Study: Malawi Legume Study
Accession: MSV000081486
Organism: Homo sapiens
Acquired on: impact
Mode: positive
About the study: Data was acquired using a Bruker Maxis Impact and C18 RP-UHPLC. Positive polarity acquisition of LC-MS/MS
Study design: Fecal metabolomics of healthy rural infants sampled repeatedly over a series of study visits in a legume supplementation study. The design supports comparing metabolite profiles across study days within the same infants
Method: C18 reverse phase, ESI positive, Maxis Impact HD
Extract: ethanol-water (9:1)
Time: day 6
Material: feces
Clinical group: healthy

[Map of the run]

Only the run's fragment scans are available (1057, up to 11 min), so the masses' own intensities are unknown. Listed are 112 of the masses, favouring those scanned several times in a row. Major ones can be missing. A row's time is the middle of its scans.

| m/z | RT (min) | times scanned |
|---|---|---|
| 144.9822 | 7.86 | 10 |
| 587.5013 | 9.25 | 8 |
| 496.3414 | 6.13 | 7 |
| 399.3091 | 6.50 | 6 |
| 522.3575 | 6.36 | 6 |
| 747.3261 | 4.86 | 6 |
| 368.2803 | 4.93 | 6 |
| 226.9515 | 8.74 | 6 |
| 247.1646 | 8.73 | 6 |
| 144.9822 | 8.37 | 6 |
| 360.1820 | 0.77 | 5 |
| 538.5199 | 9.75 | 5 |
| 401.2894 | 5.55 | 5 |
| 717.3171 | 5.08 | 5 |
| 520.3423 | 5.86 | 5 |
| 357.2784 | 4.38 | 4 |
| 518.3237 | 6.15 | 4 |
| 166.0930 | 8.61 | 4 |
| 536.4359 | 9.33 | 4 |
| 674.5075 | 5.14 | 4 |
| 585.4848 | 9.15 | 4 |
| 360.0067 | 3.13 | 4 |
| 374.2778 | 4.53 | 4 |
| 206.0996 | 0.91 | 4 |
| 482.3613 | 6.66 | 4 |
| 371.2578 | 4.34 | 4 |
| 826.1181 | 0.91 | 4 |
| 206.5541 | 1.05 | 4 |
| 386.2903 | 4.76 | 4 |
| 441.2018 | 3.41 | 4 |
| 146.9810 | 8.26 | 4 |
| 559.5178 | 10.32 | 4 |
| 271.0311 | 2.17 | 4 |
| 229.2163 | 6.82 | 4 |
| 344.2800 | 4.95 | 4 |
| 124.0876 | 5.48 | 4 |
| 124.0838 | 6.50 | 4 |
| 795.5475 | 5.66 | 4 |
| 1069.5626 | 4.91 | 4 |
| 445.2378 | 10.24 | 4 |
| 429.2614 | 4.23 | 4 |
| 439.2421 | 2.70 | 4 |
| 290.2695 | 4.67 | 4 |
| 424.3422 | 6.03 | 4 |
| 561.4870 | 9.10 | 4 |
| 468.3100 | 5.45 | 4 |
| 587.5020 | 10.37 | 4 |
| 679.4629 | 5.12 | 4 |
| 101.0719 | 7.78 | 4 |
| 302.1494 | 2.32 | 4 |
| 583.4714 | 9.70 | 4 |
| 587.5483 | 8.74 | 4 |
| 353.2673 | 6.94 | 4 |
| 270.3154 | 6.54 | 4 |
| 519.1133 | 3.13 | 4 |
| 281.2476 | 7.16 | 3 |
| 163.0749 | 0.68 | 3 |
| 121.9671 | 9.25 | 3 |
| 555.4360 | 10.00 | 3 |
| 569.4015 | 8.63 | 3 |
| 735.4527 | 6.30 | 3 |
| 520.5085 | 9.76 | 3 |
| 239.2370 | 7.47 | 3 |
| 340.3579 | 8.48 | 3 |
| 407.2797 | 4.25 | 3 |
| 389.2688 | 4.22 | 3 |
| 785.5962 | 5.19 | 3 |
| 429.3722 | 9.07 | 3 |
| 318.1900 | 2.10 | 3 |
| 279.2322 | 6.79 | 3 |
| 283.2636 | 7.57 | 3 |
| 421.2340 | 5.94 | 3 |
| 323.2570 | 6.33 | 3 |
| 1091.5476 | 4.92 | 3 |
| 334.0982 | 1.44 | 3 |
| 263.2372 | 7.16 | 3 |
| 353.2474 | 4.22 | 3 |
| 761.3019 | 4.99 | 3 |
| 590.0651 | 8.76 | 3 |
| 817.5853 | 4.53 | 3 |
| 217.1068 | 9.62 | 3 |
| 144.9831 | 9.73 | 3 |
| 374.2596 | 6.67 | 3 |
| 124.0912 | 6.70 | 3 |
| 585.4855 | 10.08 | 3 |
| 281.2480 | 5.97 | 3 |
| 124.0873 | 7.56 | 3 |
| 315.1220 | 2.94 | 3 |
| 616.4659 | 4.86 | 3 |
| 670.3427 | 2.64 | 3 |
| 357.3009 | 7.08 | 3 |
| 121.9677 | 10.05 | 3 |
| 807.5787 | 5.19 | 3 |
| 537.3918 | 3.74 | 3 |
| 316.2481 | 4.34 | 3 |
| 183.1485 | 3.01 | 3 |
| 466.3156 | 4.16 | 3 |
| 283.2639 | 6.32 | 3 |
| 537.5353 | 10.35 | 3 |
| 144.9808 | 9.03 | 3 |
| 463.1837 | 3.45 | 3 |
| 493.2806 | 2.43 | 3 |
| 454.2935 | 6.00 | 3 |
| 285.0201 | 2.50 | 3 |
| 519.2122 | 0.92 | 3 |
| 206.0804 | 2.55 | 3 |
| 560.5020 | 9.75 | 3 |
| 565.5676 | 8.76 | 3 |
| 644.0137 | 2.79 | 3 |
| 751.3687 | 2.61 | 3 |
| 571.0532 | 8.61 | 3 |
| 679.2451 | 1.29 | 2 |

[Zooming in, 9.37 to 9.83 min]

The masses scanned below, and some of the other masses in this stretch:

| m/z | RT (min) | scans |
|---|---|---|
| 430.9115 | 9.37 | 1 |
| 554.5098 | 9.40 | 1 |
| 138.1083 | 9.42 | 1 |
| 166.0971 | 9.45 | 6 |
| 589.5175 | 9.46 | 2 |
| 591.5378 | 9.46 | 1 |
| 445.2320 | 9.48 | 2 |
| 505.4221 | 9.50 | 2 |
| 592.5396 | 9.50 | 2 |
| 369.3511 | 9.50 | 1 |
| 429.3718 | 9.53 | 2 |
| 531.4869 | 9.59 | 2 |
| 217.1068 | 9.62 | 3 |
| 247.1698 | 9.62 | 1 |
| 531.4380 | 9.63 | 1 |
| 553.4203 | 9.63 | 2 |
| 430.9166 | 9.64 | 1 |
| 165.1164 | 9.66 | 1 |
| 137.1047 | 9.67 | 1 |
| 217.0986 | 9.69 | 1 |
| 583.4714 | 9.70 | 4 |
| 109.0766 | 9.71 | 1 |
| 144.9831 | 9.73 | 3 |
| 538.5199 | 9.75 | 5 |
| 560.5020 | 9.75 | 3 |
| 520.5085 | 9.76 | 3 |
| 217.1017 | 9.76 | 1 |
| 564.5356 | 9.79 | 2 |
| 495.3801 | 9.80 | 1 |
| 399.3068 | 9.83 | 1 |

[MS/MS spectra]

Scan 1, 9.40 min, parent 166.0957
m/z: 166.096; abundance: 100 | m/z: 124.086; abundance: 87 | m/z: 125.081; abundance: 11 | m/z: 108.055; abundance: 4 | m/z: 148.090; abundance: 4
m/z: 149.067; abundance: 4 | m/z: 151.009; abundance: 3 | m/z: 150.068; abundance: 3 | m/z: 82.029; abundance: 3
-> Tentative formulas, best first: C6H13N3NaO+, score 0.25. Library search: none.

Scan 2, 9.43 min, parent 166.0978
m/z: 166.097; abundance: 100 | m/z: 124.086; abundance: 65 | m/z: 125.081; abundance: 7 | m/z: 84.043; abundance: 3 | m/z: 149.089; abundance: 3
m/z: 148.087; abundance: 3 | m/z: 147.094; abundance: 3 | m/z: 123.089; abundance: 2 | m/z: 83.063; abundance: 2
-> Likely formula C8H11N3O ([M+H]+, ion C8H12N3O+). (p = 0.89). Class: Organonitrogen compounds. This scan alone may not settle the call.
Structure candidates for C8H11N3O [M+H]+, most likely first:
  N-(2,5-dimethylpyrimidin-4-yl)acetamide, CC(=O)Nc1nc(C)ncc1C (in silico): 0.06
  N-(2,6-dimethylpyrimidin-4-yl)acetamide, CC(=O)Nc1cc(C)nc(C)n1 (in silico): 0.05
  N-(4,6-dimethylpyrimidin-2-yl)acetamide, CC(=O)Nc1nc(C)cc(C)n1: 0.05
  other: 0.84
Annotated peaks:
  166.097 C8H12N3O+ (precursor)
  148.087 C8H10N3+ loss of H2O
  124.086 C6H10N3+ loss of C2H2O
  84.043 C4H6NO+ loss of C4H6N2

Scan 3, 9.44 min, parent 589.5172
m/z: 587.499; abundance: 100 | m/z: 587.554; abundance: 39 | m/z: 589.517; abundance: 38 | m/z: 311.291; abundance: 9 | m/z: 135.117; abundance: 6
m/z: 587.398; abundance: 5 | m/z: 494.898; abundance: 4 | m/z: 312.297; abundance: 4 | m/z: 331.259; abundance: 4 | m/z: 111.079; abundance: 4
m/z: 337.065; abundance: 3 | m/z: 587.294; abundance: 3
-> Best ion formula, uncertain: C36H70NaO4+. This scan alone may not settle the call.

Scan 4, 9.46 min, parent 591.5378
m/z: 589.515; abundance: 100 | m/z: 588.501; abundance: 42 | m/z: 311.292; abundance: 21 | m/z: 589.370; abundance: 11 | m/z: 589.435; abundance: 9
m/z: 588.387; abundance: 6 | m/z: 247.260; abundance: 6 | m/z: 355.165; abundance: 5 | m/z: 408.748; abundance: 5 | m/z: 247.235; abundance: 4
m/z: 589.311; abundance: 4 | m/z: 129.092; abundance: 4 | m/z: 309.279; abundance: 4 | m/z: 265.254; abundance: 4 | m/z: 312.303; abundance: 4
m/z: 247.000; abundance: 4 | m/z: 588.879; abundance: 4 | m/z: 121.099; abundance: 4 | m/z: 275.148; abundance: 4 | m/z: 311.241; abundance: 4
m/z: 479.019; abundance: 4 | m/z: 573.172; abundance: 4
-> Best ion formula, uncertain: C38H71O4+.

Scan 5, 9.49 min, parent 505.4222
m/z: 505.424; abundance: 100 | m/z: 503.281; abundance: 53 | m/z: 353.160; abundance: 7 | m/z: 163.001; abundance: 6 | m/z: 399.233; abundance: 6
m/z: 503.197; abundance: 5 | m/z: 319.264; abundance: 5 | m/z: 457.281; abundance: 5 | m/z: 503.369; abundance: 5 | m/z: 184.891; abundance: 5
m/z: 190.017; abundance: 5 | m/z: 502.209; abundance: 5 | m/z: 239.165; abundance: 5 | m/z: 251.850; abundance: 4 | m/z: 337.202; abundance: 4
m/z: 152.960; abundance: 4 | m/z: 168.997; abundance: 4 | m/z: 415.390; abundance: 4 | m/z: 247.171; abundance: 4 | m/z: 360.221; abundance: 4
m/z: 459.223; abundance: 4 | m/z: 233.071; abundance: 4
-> Ion formula C30H58NaO4+; adduct and structure open. Another ion of the same compound would help confirm this.

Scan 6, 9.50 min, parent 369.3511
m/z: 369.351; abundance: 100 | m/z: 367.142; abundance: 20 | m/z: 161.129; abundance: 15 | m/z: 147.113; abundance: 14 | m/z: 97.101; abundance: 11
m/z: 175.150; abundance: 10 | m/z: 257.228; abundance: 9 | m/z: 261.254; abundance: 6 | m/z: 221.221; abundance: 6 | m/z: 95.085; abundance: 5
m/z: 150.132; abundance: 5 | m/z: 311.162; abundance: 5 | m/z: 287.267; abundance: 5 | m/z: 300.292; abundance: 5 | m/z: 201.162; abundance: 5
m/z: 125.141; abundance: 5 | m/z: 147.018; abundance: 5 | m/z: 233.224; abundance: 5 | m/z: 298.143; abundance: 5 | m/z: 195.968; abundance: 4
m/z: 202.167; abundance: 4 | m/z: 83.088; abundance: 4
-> Ion formula C27H45+; adduct and structure open. This scan alone may not settle the call.

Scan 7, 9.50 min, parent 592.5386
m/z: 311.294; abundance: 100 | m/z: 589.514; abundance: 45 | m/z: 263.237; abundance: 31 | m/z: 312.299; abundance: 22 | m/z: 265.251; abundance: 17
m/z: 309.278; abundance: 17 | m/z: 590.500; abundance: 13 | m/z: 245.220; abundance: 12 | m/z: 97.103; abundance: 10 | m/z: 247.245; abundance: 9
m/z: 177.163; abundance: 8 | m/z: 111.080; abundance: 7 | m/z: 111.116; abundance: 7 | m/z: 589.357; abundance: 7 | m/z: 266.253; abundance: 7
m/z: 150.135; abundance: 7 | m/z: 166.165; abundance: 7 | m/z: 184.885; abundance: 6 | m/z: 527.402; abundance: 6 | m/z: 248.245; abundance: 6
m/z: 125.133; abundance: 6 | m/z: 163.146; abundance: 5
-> Ion formula C38H71O4+; adduct and structure open. What was isolated is the M+1 isotope of that ion. (p = 0.91)

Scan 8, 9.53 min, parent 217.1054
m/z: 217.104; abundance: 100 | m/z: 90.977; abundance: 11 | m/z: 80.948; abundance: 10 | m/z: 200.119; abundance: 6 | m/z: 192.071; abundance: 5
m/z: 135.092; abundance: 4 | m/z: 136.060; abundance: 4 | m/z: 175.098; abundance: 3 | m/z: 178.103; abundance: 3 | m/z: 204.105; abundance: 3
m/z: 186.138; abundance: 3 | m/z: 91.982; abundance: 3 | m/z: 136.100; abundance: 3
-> Reads as inorganic or metal-containing ion. This scan alone may not settle the call. (p = 0.78)

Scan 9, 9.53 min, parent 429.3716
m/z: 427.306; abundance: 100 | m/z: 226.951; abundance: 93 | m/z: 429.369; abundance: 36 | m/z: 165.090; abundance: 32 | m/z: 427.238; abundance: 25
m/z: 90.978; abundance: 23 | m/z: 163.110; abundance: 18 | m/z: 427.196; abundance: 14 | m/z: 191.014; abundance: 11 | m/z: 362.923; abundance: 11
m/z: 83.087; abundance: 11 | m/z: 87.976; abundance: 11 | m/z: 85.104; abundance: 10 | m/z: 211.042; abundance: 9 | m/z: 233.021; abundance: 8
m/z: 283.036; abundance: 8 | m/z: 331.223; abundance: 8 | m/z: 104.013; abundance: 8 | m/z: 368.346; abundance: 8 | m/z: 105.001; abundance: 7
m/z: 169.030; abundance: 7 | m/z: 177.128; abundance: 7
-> Ion formula C29H49O2+; adduct and structure open. This scan alone may not settle the call. Much of the strong signal is not assigned to this ion.

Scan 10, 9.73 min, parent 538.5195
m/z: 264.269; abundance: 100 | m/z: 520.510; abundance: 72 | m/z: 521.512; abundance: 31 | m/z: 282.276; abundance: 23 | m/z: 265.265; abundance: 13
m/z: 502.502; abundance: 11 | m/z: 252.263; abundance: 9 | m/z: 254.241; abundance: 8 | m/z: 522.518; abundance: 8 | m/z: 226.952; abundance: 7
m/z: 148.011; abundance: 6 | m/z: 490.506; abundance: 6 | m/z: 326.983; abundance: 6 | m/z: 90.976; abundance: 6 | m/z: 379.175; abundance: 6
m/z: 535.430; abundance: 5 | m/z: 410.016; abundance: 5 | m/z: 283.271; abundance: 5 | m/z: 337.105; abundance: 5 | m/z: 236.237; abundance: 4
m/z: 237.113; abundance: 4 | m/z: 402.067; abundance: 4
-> Fragments are those of a ceramide. Mass fits Cer 18:1;O2/16:0, C34H67NO3, as [M+H]+. Double-bond positions are not determined.
Annotated peaks:
  520.510 C34H66NO2+ loss of H2O
  502.502 C34H64NO+ loss of 2 H2O
  264.269 C18H34N+
  236.237 C16H30N+

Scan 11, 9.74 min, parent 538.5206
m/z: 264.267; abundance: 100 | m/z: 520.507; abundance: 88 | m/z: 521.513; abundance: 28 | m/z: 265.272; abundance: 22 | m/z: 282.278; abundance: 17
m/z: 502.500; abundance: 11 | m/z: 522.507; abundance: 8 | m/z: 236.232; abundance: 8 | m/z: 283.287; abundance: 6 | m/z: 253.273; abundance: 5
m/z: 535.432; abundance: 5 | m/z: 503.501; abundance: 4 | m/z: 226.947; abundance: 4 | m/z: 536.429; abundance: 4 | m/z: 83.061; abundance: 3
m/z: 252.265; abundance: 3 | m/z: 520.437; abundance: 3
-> [M+H]+ of Cer 18:1;O2/16:0, C34H67NO3 (rule-based lipid annotation). Double-bond positions are not determined.
Annotated peaks:
  520.507 C34H66NO2+ loss of H2O
  502.500 C34H64NO+ loss of 2 H2O
  282.278 C18H36NO+
  264.267 C18H34N+

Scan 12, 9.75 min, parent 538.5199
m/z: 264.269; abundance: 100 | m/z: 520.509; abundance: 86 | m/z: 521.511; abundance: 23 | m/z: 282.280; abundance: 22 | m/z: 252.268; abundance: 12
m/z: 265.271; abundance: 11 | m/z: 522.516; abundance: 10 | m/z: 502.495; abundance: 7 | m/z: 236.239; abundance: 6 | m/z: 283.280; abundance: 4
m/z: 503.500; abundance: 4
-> ceramide; Cer 18:1;O2/16:0; C34H67NO3; [M+H]+.
Annotated peaks:
  520.509 C34H66NO2+ loss of H2O
  502.495 C34H64NO+ loss of 2 H2O
  282.280 C18H36NO+
  264.269 C18H34N+
  252.268 C17H34N+
  236.239 C16H30N+

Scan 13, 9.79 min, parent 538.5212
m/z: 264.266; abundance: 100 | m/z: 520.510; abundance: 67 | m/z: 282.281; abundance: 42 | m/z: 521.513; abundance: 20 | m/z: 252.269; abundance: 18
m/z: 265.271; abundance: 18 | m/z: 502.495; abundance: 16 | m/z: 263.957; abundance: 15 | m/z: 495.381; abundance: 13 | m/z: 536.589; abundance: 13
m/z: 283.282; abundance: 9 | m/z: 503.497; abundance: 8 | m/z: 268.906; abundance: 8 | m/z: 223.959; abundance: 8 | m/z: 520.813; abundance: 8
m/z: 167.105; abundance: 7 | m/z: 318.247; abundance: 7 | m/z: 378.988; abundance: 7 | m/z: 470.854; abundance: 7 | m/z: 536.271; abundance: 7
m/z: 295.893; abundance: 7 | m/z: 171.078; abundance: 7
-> Cer 18:1;O2/16:0, C34H67NO3, [M+H]+; ceramide by its class-specific fragments.
Annotated peaks:
  520.510 C34H66NO2+ loss of H2O
  502.495 C34H64NO+ loss of 2 H2O
  282.281 C18H36NO+
  264.266 C18H34N+
  252.269 C17H34N+

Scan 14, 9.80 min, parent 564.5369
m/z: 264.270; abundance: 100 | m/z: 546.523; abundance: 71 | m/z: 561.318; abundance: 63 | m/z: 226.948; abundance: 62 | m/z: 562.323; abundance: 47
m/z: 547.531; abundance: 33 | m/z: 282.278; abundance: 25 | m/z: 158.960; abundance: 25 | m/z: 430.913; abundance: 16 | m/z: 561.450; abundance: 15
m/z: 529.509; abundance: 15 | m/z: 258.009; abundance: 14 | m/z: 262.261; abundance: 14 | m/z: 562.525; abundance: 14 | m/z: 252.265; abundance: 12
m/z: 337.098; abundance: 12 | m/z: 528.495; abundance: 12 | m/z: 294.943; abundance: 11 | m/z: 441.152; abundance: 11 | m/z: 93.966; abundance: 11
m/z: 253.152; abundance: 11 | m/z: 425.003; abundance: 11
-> Lipid: Cer 18:1;O2/18:1 (C36H69NO3, [M+H]+). Double-bond positions are not determined.
Annotated peaks:
  546.523 C36H68NO2+ loss of H2O
  282.278 C18H36NO+
  264.270 C18H34N+

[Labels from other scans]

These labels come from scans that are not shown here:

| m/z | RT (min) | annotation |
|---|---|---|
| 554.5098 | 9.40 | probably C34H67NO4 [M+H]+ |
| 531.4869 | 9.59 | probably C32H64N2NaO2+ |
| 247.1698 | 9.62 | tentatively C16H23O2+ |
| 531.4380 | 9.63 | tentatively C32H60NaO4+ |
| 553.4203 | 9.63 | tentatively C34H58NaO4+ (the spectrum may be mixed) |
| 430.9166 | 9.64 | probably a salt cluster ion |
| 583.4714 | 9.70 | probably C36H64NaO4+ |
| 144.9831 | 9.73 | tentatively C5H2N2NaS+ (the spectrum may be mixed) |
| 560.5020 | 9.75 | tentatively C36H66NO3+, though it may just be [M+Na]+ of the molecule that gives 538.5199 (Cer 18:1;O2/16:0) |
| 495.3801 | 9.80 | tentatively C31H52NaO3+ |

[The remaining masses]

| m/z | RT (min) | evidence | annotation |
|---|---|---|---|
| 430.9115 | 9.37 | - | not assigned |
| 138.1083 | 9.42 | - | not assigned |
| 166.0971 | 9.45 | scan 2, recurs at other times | probably C8H11N3O [M+H]+ (perhaps background, or a peak's tail) |
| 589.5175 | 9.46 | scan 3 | tentatively C36H70NaO4+ |
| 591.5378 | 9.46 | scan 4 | tentatively C38H71O4+ |
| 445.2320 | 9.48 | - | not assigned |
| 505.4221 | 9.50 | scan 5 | probably C30H58NaO4+ |
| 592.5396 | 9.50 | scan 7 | perhaps an isotope peak of C38H71O4+ |
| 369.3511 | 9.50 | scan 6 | probably C27H45+ |
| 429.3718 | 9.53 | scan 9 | probably C29H49O2+ (the spectrum may be mixed) |
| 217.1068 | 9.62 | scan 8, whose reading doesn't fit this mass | not assigned |
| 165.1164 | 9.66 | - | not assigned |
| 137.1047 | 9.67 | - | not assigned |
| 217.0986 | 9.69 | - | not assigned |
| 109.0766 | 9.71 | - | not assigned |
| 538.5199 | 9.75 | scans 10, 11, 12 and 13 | Cer 18:1;O2/16:0, C34H67NO3 [M+H]+ |
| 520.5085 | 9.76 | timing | probably [M+H-H2O]+ of the molecule that gives 538.5199 (Cer 18:1;O2/16:0) |
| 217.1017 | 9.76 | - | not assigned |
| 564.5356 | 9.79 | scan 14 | Cer 18:1;O2/18:1, C36H69NO3 [M+H]+ |
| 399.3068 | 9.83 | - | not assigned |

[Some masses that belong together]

- At 9.75 min, 2 masses probably come from one molecule, Cer 18:1;O2/16:0 (C34H67NO3): 538.5199 [M+H]+ and 520.5085 [M+H-H2O]+.